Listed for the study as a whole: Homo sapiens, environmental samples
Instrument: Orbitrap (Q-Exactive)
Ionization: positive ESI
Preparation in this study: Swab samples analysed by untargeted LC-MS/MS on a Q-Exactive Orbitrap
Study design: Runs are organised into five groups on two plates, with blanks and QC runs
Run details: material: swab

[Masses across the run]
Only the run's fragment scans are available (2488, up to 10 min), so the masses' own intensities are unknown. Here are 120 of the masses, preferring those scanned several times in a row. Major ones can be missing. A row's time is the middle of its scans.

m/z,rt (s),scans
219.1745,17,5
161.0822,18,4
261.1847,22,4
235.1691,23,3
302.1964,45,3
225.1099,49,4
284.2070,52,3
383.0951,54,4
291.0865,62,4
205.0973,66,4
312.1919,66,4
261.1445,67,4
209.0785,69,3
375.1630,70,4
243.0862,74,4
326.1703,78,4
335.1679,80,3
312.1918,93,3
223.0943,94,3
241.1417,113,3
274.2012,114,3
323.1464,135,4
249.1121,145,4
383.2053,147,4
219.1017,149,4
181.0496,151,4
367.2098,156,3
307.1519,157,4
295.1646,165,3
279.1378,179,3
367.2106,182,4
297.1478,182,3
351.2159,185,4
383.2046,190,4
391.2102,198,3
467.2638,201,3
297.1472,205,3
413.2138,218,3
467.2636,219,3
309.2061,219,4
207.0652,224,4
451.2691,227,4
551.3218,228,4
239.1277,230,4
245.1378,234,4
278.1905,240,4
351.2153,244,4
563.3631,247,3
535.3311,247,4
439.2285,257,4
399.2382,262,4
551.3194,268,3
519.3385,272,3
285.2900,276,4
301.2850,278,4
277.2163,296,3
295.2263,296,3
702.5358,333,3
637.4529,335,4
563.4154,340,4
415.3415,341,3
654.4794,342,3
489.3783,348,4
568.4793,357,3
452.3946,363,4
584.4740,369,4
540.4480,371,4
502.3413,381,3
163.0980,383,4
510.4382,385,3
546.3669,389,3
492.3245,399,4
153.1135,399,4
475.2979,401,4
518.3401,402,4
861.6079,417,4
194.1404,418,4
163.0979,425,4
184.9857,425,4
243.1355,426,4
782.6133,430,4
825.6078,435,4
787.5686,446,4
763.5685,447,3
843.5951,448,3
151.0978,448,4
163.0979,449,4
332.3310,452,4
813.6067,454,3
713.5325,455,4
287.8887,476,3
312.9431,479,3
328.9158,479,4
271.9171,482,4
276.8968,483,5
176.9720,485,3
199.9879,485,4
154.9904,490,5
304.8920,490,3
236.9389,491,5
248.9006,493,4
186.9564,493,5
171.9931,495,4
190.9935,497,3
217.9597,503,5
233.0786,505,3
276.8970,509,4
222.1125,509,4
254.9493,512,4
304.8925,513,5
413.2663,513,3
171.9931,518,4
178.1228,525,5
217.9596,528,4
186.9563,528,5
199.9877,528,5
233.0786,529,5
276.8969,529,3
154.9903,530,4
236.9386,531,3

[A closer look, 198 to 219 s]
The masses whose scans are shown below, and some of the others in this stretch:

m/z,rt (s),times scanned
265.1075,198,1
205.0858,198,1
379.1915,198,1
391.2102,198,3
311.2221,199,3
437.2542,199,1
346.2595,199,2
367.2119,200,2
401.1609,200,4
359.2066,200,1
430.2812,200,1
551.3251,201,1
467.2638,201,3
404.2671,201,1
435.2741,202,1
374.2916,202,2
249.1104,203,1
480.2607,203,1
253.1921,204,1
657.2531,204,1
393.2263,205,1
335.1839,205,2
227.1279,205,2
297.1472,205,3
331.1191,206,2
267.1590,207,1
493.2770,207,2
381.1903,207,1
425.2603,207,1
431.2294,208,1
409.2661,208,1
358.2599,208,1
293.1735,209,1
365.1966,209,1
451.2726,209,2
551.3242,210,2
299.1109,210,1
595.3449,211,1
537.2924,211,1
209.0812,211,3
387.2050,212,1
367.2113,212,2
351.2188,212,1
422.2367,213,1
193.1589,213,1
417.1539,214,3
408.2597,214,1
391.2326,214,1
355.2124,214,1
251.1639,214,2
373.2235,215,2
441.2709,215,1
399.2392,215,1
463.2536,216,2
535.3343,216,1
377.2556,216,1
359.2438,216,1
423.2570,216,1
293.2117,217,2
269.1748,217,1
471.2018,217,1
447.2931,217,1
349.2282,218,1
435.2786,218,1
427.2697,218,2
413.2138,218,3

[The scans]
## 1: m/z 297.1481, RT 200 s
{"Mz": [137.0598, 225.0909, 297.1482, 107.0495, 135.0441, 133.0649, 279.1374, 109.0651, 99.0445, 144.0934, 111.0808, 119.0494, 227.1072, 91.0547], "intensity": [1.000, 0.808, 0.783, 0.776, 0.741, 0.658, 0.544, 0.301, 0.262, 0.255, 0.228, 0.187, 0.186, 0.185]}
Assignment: The ion is C19H21O3+. This scan alone may not settle the call.
Peak formulas, by exact mass: 297.1482: precursor; 279.1374: C19H19O2+ (H2O lost); 227.1072: C15H15O2+ (C4H6O lost); 225.0909: C15H13O2+ (C4H8O lost); 144.0934: C11H12+•; 137.0598: C8H9O2+; 135.0441: C8H7O2+; 133.0649: C9H9O+; 119.0494: C8H7O+; 111.0808: C7H11O+; 109.0651: C7H9O+; 107.0495: C7H7O+; 99.0445: C5H7O2+; 91.0547: C7H7+

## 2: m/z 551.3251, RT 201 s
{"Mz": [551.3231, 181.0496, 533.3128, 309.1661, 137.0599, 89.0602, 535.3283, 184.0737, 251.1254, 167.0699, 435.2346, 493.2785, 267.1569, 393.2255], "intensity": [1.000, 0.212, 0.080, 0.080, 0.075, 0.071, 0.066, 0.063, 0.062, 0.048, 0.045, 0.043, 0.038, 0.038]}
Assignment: Losses from the precursor: H2O to 533.3128. By mass alone: 89.0602 C4H9O2+. Commonly read as 89.0602 (polyethylene glycol unit), though other structures fit.

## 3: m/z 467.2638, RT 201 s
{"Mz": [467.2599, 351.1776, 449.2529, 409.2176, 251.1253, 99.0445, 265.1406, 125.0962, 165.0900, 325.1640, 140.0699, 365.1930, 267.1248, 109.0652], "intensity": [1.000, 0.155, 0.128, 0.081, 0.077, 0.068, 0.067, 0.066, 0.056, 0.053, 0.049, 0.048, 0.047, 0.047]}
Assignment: Likely formula C23H40O8 ([M+Na]+, ion C23H40NaO8+). This scan alone may not settle the call.
Peak formulas, by exact mass: 467.2599: precursor; 449.2529: C23H38NaO7+ (H2O lost); 365.1930: C18H30NaO6+; 351.1776: C17H28NaO6+; 265.1406: C13H22NaO4+; 251.1253: C12H20NaO4+; 125.0962: C8H13O+; 109.0652: C7H9O+; 99.0445: C5H7O2+

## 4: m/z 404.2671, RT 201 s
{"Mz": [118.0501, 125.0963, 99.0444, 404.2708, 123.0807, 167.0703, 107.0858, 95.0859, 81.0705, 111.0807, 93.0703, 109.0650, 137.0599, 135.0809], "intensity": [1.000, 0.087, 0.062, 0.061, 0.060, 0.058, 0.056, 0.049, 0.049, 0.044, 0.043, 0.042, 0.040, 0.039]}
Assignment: By mass alone: 125.0963 C8H13O+, 123.0807 C8H11O+, 118.0501 C4H8NO3+, 107.0858 C8H11+, 99.0444 C5H7O2+.

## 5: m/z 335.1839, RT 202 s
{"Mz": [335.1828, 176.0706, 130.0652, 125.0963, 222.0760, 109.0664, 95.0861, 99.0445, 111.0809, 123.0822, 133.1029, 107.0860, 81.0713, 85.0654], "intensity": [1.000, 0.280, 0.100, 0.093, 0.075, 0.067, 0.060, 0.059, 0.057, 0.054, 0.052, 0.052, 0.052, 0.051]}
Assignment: Tentative composition C17H28NaO5+. This scan alone may not settle the call.

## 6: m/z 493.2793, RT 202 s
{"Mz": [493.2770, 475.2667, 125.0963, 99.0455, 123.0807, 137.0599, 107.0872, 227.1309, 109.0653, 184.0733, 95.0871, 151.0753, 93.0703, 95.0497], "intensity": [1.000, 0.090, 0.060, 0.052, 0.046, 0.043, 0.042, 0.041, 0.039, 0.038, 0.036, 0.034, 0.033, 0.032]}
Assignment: By mass alone: 125.0963 C8H13O+, 123.0807 C8H11O+, 109.0653 C7H9O+, 95.0497 C6H7O+, 93.0703 C7H9+.

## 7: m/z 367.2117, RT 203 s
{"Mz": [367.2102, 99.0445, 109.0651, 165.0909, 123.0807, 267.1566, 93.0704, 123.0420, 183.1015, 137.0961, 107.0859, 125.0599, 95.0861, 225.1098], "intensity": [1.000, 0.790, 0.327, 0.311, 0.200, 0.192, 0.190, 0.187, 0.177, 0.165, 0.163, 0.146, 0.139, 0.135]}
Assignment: The ion is C20H31O6+. This scan alone may not settle the call.
Peak formulas, by exact mass: 367.2102: precursor; 183.1015: C10H15O3+; 165.0909: C10H13O2+; 137.0961: C9H13O+; 125.0599: C7H9O2+; 123.0807: C8H11O+; 109.0651: C7H9O+; 107.0859: C8H11+; 99.0445: C5H7O2+; 95.0861: C7H11+; 93.0704: C7H9+

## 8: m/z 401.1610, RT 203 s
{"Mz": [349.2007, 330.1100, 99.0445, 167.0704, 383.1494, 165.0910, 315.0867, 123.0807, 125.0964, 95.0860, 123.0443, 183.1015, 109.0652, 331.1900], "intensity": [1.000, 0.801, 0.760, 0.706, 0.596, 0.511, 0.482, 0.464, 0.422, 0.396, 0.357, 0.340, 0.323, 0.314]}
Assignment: Tentative composition C22H25O7+.
Peak formulas, by exact mass: 383.1494: C22H23O6+ (H2O lost); 330.1100: C18H18O6+•; 315.0867: C17H15O6+ (C5H10O lost); 183.1015: C10H15O3+; 167.0704: C9H11O3+; 165.0910: C10H13O2+; 125.0964: C8H13O+; 123.0807: C8H11O+; 123.0443: C7H7O2+; 109.0652: C7H9O+; 99.0445: C5H7O2+; 95.0860: C7H11+

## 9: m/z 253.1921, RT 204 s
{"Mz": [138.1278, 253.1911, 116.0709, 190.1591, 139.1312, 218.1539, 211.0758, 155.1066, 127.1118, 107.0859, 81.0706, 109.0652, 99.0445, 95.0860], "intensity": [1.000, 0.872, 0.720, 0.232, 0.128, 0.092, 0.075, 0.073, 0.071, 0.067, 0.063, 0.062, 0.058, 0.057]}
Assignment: Tentative composition C14H25N2O2+.
Peak formulas, by exact mass: 253.1911: precursor; 218.1539: C14H20NO+ (H2O + NH3 lost); 190.1591: C13H20N+ (CH5NO2 lost); 155.1066: C9H15O2+ (C5H10N2 lost); 138.1278: C9H16N+; 127.1118: C8H15O+; 116.0709: C5H10NO2+; 109.0652: C7H9O+; 107.0859: C8H11+; 99.0445: C5H7O2+; 95.0860: C7H11+; 81.0706: C6H9+

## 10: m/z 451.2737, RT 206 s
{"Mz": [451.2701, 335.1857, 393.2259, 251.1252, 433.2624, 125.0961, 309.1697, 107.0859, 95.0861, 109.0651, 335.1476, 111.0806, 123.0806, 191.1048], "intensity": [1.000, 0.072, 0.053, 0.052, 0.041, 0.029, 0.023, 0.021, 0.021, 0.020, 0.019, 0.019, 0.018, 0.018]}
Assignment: Losses from the precursor: H2O to 433.2624. By mass alone: 125.0961 C8H13O+, 123.0806 C8H11O+, 111.0806 C7H11O+, 109.0651 C7H9O+, 107.0859 C8H11+, 95.0861 C7H11+.

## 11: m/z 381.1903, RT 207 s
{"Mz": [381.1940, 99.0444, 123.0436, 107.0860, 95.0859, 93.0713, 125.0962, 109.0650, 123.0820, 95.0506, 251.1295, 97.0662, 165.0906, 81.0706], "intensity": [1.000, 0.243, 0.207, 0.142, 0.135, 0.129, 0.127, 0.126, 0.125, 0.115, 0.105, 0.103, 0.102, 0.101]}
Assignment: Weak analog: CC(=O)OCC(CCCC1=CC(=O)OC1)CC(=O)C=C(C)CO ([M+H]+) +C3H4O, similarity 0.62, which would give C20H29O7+. By mass alone: 125.0962 C8H13O+, 109.0650 C7H9O+, 107.0860 C8H11+, 99.0444 C5H7O2+, 95.0859 C7H11+, 81.0706 C6H9+.

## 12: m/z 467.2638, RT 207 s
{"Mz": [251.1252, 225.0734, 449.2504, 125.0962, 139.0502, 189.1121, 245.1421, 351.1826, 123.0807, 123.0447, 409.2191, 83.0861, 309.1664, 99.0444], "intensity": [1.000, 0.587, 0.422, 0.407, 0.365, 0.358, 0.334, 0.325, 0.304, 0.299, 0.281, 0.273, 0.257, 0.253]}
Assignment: By mass alone: 139.0502 C6H7N2O2+, 125.0962 C8H13O+, 123.0807 C8H11O+, 123.0447 C7H7O2+, 99.0444 C5H7O2+, 83.0861 C6H11+.

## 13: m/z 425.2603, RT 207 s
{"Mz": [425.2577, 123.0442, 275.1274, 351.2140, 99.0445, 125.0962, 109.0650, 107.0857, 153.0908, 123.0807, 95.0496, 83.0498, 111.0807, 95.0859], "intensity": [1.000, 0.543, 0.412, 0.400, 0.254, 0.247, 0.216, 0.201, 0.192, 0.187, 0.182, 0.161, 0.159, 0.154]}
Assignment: By mass alone: 125.0962 C8H13O+, 123.0807 C8H11O+, 123.0442 C7H7O2+, 111.0807 C7H11O+, 109.0650 C7H9O+, 107.0857 C8H11+, 99.0445 C5H7O2+, 95.0859 C7H11+, 95.0496 C6H7O+, 83.0498 C5H7O+.

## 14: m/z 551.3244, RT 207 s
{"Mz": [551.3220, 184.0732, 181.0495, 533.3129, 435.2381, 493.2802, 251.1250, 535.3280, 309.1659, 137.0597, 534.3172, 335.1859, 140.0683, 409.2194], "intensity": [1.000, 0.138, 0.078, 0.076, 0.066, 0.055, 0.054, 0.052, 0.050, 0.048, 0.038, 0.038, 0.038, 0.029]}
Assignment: Losses from the precursor: H2O to 533.3129.

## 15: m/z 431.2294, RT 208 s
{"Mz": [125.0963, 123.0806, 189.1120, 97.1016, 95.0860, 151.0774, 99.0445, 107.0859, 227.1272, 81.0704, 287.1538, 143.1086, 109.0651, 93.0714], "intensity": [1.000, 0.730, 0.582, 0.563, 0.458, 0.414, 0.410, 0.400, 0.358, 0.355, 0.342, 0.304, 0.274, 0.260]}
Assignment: Tentative composition C21H35O9+. This scan alone may not settle the call.
Peak formulas, by exact mass: 227.1272: C12H19O4+; 189.1120: C9H17O4+; 125.0963: C8H13O+; 123.0806: C8H11O+; 109.0651: C7H9O+; 107.0859: C8H11+; 99.0445: C5H7O2+; 97.1016: C7H13+; 95.0860: C7H11+; 81.0704: C6H9+

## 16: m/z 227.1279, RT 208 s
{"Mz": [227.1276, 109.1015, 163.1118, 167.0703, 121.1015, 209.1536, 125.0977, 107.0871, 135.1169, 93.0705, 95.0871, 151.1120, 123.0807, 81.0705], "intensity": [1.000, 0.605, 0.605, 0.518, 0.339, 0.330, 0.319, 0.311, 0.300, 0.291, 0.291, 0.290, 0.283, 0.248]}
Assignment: Likely formula C12H18O4 ([M+H]+, ion C12H19O4+).
Peak formulas, by exact mass: 227.1276: precursor; 167.0703: C9H11O3+ (C3H8O lost); 163.1118: C11H15O+ (CH2O2 + H2O lost); 151.1120: C10H15O+ (C2H4O3 lost); 135.1169: C10H15+ (C2H4O4 lost); 123.0807: C8H11O+; 121.1015: C9H13+; 109.1015: C8H13+; 93.0705: C7H9+; 81.0705: C6H9+

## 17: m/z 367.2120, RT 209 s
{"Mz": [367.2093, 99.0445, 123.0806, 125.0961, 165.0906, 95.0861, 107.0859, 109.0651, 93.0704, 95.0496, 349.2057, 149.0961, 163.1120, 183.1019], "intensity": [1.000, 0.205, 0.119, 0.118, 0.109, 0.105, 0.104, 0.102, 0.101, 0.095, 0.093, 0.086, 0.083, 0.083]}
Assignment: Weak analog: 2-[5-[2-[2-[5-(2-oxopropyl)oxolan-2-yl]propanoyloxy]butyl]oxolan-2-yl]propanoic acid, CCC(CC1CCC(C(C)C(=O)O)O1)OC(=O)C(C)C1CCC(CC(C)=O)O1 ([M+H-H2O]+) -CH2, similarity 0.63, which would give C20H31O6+. Tentative formulas, best first: C20H31O6+ 0.70. Assuming C20H31O6+: assigned product ions: 183.1019 C10H15O3+, 165.0906 C10H13O2+, 163.1120 C11H15O+, 149.0961 C10H13O+, 125.0961 C8H13O+, 123.0806 C8H11O+, 109.0651 C7H9O+, 107.0859 C8H11+, 99.0445 C5H7O2+, 95.0861 C7H11+, 95.0496 C6H7O+, 93.0704 C7H9+.

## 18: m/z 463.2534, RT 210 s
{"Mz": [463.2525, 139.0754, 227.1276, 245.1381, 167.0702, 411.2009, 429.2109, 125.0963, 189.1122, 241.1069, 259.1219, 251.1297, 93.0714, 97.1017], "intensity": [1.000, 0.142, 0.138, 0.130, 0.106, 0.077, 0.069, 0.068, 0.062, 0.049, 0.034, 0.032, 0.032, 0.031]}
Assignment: By mass alone: 125.0963 C8H13O+, 97.1017 C7H13+.

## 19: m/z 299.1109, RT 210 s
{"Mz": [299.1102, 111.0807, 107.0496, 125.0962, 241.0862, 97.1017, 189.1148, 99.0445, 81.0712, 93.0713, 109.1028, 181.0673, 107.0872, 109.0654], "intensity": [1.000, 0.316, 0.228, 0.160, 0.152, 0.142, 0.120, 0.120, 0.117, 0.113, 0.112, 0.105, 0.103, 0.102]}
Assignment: Tentative composition C12H20NaO7+. This scan alone may not settle the call.

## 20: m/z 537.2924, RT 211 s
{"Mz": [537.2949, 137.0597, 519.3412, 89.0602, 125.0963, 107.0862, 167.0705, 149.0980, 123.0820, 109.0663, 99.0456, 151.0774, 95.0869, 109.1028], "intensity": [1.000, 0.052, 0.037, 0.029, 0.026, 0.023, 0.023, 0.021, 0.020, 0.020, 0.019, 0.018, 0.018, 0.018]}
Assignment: By mass alone: 125.0963 C8H13O+, 107.0862 C8H11+, 89.0602 C4H9O2+. Commonly read as 89.0602 (polyethylene glycol unit), though other structures fit.

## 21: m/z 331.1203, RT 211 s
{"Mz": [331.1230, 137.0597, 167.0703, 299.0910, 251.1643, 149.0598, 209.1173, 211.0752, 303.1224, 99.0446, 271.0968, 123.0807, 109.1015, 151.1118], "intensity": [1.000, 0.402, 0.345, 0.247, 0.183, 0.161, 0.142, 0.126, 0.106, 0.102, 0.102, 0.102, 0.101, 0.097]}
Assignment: Losses from the precursor: SO3 to 251.1643. By mass alone: 151.1118 C10H15O+, 123.0807 C8H11O+, 109.1015 C8H13+, 99.0446 C5H7O2+.

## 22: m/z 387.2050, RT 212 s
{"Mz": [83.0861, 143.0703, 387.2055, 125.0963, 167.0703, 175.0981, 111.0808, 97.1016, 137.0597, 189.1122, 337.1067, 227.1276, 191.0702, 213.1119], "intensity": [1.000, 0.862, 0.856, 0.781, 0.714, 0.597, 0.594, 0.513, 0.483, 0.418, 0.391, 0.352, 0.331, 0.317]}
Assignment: By mass alone: 143.0703 C7H11O3+, 125.0963 C8H13O+, 111.0808 C7H11O+, 97.1016 C7H13+, 83.0861 C6H11+.

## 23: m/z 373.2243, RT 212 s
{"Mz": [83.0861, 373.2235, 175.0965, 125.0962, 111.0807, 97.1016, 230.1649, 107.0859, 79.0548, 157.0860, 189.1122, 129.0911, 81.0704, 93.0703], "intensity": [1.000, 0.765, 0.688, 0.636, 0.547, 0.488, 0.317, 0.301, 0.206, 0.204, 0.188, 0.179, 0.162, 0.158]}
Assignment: Tentative composition C19H33O7+. This scan alone may not settle the call.
Peak formulas, by exact mass: 373.2235: precursor; 189.1122: C9H17O4+; 175.0965: C8H15O4+; 157.0860: C8H13O3+; 129.0911: C7H13O2+; 125.0962: C8H13O+; 111.0807: C7H11O+; 107.0859: C8H11+; 97.1016: C7H13+; 93.0703: C7H9+; 83.0861: C6H11+; 81.0704: C6H9+; 79.0548: C6H7+

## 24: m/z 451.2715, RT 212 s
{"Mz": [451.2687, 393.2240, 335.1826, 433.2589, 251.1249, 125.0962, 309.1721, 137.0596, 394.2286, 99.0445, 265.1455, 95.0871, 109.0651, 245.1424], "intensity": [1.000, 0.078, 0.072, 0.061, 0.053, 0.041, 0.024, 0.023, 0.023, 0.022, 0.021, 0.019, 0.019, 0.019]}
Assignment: By mass alone: 125.0962 C8H13O+, 109.0651 C7H9O+, 99.0445 C5H7O2+.

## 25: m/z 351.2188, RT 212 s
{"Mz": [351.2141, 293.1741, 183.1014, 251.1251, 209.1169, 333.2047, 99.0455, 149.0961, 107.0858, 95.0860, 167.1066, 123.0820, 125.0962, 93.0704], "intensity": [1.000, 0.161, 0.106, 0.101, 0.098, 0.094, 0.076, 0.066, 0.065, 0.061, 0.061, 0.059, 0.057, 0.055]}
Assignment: By mass alone: 125.0962 C8H13O+, 107.0858 C8H11+, 95.0860 C7H11+, 93.0704 C7H9+.

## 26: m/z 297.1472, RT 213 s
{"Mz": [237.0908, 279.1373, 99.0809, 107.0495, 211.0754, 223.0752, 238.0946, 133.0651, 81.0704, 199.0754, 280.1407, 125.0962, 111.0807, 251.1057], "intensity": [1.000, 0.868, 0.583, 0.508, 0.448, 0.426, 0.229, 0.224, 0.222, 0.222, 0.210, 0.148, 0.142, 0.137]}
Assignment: Tentative formulas, best first: C19H21O3+ 0.85. Assuming C19H21O3+: assigned product ions: 279.1373 C19H19O2+, 251.1057 C17H15O2+, 237.0908 C16H13O2+, 223.0752 C15H11O2+, 211.0754 C14H11O2+, 199.0754 C13H11O2+, 133.0651 C9H9O+, 125.0962 C8H13O+, 111.0807 C7H11O+, 107.0495 C7H7O+, 99.0809 C6H11O+, 81.0704 C6H9+. Losses from the precursor: H2O to 279.1373, C2H6O to 251.1057.

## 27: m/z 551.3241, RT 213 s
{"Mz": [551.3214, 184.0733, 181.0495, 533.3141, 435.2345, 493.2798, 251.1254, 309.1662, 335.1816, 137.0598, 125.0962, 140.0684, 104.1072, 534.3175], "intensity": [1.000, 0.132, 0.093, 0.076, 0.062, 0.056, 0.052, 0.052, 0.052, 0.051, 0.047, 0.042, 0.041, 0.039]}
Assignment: Losses from the precursor: H2O to 533.3141. By mass alone: 125.0962 C8H13O+, 104.1072 C5H14NO+. Commonly read as 104.1072 (choline), though other structures fit.

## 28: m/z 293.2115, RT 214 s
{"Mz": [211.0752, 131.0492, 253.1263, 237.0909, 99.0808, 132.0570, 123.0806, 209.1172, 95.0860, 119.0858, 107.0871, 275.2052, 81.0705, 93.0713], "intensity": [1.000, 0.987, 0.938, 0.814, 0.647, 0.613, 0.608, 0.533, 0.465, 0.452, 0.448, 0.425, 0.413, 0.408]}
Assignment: Likely formula C18H28O3 ([M+H]+, ion C18H29O3+).
Peak formulas, by exact mass: 209.1172: C12H17O3+ (C6H12 lost); 132.0570: C9H8O+•; 131.0492: C9H7O+; 123.0806: C8H11O+; 119.0858: C9H11+; 99.0808: C6H11O+; 95.0860: C7H11+; 81.0705: C6H9+

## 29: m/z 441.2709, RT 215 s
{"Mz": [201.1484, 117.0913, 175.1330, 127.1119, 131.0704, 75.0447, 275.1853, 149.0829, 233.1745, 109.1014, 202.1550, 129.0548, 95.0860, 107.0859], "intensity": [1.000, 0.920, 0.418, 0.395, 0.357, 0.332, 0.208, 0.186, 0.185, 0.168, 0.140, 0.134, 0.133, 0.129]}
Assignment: Tentative formulas, best first: C20H41O10+ 0.30; C21H37N4O6+ 0.16. By mass alone: 131.0704 C6H11O3+, 129.0548 C6H9O3+, 127.1119 C8H15O+, 117.0913 C6H13O2+, 109.1014 C8H13+, 107.0859 C8H11+, 95.0860 C7H11+, 75.0447 C3H7O2+.

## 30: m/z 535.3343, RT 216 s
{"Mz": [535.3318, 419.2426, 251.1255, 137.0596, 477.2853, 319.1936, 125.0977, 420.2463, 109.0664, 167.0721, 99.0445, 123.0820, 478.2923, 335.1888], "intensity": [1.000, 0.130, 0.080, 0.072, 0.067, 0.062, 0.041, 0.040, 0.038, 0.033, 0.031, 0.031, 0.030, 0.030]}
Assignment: By mass alone: 99.0445 C5H7O2+.

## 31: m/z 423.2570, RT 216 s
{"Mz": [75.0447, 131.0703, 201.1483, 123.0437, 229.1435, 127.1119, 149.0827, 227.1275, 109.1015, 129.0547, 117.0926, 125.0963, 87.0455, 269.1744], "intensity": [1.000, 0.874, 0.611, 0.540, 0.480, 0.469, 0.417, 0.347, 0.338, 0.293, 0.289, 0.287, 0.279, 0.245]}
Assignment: By mass alone: 131.0703 C6H11O3+, 129.0547 C6H9O3+, 127.1119 C8H15O+, 125.0963 C8H13O+, 109.1015 C8H13+, 75.0447 C3H7O2+.

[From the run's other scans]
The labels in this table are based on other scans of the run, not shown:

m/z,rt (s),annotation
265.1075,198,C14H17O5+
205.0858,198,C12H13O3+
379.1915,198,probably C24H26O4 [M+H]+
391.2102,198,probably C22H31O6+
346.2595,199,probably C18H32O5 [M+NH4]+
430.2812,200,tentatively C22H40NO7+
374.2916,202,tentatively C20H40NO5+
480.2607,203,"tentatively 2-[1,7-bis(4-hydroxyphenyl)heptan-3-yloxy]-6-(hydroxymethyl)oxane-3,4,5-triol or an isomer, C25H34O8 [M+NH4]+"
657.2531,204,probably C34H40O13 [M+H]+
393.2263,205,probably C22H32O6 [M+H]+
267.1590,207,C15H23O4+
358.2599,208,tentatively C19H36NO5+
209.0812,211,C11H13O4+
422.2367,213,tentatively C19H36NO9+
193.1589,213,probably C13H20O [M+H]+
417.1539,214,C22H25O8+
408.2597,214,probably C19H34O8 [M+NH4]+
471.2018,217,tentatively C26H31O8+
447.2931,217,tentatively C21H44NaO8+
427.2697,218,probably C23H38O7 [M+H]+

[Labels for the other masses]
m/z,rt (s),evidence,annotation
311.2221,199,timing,probably [M+H-H2O]+ of the molecule that gives 346.2595 (C18H32O5)
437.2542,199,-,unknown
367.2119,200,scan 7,probably C20H31O6+
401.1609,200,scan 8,tentatively C22H25O7+
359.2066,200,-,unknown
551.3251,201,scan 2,unknown
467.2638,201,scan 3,probably C23H40O8 [M+Na]+
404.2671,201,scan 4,unknown
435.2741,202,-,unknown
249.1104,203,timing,probably [M+Na]+ of the molecule that gives 227.1279 (C12H18O4)
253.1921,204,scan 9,tentatively C14H25N2O2+
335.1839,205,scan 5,tentatively C17H28NaO5+
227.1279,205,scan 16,probably C12H18O4 [M+H]+
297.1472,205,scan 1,probably C19H21O3+
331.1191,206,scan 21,unknown
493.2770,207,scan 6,unknown
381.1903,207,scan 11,unknown
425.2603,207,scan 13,unknown
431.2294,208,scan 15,tentatively C21H35O9+
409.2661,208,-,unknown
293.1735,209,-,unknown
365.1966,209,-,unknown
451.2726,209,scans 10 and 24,unknown
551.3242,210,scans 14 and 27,unknown
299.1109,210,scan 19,tentatively C12H20NaO7+
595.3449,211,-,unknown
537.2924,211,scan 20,unknown
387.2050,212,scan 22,unknown
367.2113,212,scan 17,unknown
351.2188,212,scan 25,unknown
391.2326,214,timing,probably [M+H]+ of the molecule that gives 408.2597 (C19H34O8)
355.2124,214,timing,probably [M+H-2H2O]+ of the molecule that gives 408.2597 (C19H34O8)
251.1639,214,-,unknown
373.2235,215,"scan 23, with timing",probably [M+H-H2O]+ of the molecule that gives 408.2597 (C19H34O8)
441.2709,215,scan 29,unknown
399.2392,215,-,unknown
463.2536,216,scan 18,unknown
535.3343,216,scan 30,unknown
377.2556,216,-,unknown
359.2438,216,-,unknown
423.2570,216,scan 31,unknown
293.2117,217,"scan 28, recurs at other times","probably C18H28O3 [M+H]+ (perhaps background, or a peak's tail)"
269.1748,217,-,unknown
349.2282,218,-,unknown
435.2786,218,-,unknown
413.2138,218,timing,probably [M+Na]+ of the molecule that gives 408.2597 (C19H34O8)

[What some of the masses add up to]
- At 199 s, 2 masses probably come from one molecule, C18H32O5: 346.2595 [M+NH4]+ and 311.2221 [M+H-H2O]+.
- At 205 s, 2 masses probably come from one molecule, C12H18O4: 227.1279 [M+H]+ and 249.1104 [M+Na]+.
- At 214 s, 5 masses probably come from one molecule, C19H34O8: 408.2597 [M+NH4]+, 391.2326 [M+H]+, 413.2138 [M+Na]+, 373.2235 [M+H-H2O]+ and 355.2124 [M+H-2H2O]+.